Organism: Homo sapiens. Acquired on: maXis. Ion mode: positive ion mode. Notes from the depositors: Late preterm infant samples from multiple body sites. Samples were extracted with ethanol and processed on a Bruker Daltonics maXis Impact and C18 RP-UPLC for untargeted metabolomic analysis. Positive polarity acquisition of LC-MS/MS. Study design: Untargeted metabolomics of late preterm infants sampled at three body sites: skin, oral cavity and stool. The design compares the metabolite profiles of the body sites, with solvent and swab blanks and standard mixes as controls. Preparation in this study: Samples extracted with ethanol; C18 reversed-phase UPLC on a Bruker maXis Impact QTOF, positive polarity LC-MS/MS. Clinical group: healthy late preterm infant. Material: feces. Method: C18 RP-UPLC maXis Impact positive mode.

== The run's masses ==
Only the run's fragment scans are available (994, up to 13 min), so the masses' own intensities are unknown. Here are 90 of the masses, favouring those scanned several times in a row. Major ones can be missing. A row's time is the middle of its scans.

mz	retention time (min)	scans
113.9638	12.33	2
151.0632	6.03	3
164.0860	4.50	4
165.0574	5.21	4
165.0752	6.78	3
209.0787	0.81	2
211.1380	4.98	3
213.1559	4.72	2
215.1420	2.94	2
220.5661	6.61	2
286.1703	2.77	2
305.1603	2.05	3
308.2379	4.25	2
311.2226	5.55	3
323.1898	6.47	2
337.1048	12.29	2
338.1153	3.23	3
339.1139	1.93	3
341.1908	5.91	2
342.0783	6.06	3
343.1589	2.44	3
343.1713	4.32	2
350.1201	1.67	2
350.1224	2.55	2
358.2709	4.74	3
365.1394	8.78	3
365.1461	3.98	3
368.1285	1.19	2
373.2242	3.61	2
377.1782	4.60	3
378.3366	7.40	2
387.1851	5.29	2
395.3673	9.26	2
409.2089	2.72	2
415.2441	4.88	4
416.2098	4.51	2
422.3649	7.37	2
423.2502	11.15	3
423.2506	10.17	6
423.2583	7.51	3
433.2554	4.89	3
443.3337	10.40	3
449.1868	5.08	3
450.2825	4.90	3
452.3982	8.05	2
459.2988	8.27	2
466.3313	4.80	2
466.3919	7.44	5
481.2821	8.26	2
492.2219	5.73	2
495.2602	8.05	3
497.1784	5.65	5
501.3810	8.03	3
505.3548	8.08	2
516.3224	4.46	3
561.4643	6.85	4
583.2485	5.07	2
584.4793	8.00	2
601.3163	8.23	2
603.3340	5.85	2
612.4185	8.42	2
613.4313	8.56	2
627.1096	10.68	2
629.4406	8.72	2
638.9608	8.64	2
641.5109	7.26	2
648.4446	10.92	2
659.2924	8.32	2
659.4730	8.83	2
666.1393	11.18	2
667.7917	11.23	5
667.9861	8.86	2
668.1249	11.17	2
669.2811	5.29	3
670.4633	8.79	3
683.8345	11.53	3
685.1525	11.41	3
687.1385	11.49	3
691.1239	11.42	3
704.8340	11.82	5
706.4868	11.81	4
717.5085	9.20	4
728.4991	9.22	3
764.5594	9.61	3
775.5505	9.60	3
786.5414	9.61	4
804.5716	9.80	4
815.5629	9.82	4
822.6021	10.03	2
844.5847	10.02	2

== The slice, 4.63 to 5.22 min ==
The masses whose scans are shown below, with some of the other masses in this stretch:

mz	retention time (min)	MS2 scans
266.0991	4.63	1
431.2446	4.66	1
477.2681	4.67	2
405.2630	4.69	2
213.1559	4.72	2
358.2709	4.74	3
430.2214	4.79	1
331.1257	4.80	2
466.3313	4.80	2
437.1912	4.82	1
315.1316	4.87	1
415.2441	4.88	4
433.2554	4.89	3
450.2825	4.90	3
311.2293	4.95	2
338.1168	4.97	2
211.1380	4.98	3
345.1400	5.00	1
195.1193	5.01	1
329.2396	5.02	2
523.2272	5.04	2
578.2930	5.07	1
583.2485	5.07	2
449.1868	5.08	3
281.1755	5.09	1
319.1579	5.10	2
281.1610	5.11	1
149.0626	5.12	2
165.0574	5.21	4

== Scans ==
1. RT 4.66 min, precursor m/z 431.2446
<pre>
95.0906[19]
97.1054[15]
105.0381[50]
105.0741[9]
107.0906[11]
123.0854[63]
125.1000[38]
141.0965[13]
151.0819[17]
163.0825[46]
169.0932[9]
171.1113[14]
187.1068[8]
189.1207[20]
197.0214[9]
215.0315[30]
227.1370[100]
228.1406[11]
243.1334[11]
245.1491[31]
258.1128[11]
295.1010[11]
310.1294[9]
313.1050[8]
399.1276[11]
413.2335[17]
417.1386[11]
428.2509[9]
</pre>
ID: Mass differences fit H2O to 413.2335.

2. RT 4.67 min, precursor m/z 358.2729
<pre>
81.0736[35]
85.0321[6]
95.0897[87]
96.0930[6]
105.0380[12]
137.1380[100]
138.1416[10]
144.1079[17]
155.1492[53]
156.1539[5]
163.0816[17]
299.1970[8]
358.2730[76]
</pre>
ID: Ion formula probably C18H36N3O4+. The call may need more than this one scan. Much of the strong signal is not assigned to this ion.

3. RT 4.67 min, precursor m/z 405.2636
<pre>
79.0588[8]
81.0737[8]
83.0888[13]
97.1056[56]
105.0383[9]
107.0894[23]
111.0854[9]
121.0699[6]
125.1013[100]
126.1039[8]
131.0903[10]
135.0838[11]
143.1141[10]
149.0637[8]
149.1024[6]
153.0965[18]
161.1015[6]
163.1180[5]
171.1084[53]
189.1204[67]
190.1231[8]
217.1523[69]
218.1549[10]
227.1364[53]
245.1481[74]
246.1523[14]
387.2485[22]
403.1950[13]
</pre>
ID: Ion formula probably C24H37O5+. A better scan would help confirm this. Much of the strong signal is not assigned to this ion.

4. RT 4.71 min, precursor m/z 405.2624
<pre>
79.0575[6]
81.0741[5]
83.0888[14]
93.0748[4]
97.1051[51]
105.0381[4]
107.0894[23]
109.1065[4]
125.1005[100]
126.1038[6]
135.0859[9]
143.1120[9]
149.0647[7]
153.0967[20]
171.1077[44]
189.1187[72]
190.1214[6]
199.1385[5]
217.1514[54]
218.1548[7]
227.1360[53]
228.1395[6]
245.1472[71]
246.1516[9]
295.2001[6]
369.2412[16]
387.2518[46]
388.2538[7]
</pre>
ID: Ion formula probably C24H37O5+. A better scan would help confirm this. Much of the strong signal is not assigned to this ion.

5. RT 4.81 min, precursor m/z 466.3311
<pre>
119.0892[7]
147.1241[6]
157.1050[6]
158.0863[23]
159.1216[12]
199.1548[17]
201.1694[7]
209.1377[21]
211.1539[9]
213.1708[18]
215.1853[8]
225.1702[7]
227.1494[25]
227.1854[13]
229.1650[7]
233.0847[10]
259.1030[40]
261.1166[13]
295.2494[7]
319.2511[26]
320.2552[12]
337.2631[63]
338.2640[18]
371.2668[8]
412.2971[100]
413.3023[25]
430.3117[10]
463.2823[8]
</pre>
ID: Mass differences fit 3 H2O to 412.2971. Fragments with one fitting formula: 147.1241 C5H15N4O+.

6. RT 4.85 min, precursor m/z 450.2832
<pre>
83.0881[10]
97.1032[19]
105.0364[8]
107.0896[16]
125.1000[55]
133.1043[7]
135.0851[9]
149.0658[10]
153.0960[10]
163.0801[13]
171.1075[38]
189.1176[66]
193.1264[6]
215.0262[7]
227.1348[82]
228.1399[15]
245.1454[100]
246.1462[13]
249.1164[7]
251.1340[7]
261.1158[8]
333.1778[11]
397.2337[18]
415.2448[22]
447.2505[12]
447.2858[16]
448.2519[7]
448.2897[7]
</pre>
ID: Mass differences fit H2O + NH3 to 415.2448. Fragments with one fitting formula: 97.1032 C7H13+.

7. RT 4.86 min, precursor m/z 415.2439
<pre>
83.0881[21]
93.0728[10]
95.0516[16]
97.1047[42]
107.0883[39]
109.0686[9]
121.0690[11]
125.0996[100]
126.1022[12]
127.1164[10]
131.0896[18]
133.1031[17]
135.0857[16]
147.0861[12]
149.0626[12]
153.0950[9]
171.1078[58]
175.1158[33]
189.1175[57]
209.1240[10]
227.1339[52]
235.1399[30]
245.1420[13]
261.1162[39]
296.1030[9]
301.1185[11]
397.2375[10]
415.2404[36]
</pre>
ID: Ion formula probably C23H36NaO5+. This ion alone may not settle the call. Much of the strong signal is not assigned to this ion.

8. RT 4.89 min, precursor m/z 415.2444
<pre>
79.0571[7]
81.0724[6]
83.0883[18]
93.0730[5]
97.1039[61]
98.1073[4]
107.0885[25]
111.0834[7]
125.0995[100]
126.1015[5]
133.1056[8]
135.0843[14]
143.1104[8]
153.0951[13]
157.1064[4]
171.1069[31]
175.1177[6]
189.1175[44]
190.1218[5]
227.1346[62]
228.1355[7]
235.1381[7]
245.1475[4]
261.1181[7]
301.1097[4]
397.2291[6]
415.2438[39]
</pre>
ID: Ion formula probably C23H36NaO5+. This ion alone may not settle the call. Much of the strong signal is not assigned to this ion.

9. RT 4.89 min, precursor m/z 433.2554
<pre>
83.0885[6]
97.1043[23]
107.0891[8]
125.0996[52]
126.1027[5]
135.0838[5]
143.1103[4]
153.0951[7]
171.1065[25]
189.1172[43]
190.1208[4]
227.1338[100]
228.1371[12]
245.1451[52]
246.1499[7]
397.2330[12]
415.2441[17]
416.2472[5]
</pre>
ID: Mass differences fit H2O to 415.2441, 2 H2O to 397.2330.

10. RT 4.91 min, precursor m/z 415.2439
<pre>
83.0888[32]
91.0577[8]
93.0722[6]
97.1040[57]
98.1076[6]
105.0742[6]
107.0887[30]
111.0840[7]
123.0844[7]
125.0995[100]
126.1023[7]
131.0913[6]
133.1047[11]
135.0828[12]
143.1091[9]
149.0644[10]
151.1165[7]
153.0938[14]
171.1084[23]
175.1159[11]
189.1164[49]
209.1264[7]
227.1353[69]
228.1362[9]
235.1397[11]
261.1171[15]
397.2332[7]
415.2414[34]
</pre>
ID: Ion formula probably C23H36NaO5+. This ion alone may not settle the call. Much of the strong signal is not assigned to this ion.

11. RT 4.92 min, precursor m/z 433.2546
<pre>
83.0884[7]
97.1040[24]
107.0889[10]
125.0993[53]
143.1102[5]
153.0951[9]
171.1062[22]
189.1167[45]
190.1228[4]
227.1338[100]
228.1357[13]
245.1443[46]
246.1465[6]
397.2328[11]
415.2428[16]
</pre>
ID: Mass differences fit H2O to 415.2428, 2 H2O to 397.2328.

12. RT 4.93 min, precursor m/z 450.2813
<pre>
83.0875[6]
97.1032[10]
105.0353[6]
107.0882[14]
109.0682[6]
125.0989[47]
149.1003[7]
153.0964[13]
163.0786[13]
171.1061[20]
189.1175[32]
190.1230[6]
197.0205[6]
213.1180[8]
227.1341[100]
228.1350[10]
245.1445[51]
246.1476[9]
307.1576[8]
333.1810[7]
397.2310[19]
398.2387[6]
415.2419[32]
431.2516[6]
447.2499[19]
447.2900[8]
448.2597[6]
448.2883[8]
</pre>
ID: Mass differences fit H2O + NH3 to 415.2419. Fragments with one fitting formula: 97.1032 C7H13+, 83.0875 C6H11+.

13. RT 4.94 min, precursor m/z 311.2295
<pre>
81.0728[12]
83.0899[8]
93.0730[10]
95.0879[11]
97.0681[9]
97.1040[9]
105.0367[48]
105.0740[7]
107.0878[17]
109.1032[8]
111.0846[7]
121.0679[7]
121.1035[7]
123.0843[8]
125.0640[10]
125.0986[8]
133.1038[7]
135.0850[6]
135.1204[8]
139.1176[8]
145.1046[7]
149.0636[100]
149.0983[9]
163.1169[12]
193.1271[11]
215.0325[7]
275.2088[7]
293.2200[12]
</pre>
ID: Mass differences fit H2O to 293.2200. Fragments with one fitting formula: 109.1032 C8H13+.

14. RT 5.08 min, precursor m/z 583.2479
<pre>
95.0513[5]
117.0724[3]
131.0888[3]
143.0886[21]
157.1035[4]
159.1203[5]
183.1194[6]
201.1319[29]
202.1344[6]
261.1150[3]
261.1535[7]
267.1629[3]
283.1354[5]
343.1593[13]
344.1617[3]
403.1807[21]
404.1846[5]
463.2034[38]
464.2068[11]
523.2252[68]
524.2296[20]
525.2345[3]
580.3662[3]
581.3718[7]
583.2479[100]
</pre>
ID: Mass differences fit C2H4O2 to 523.2252, C6H12O6 to 403.1807.

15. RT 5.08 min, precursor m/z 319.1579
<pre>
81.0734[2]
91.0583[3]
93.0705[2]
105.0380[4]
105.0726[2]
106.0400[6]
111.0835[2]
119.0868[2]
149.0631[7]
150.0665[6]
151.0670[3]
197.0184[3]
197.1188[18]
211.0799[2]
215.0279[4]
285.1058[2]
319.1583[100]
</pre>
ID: Tentative formulas, best first: C16H23N4OS+ 0.12; C15H27O5S+ 0.10.

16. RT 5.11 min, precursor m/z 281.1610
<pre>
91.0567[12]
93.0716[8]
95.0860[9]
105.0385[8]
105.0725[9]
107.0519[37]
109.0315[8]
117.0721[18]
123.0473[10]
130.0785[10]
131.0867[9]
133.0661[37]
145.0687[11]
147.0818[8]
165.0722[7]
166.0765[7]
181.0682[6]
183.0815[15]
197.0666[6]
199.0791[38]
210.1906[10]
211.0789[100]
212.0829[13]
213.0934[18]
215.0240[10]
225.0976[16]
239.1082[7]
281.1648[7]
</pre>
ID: Mass differences fit C4H8 to 225.0976. Fragments with one fitting formula: 93.0716 C7H9+.

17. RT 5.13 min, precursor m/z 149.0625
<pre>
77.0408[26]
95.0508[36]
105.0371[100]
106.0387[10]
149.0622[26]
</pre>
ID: Tentative formulas, best first: C6H13O2S+ 0.45.

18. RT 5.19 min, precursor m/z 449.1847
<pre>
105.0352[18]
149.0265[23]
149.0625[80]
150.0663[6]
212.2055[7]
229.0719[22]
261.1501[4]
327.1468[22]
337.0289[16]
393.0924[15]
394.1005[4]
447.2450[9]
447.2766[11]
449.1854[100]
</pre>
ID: Tentative formulas, best first: C20H33O9S+ 0.18.

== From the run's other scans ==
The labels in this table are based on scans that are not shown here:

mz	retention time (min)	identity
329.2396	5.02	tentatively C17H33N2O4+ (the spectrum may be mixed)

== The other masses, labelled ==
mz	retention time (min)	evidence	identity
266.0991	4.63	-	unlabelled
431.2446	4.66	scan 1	unlabelled
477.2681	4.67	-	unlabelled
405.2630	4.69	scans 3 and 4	tentatively C24H37O5+ (the spectrum may be mixed)
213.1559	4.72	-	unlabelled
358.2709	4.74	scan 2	tentatively C18H36N3O4+ (the spectrum may be mixed)
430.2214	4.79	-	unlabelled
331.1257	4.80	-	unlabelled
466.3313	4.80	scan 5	unlabelled
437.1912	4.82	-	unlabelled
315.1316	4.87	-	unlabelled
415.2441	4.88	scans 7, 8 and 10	tentatively C23H36NaO5+ (the spectrum may be mixed)
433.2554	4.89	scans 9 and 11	unlabelled
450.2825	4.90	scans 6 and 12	unlabelled
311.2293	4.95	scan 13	unlabelled
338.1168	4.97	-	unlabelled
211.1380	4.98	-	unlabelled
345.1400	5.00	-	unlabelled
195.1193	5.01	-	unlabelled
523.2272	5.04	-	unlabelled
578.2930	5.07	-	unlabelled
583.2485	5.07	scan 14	unlabelled
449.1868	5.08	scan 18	unlabelled
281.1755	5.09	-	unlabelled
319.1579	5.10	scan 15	unlabelled
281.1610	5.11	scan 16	unlabelled
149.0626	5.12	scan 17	unlabelled
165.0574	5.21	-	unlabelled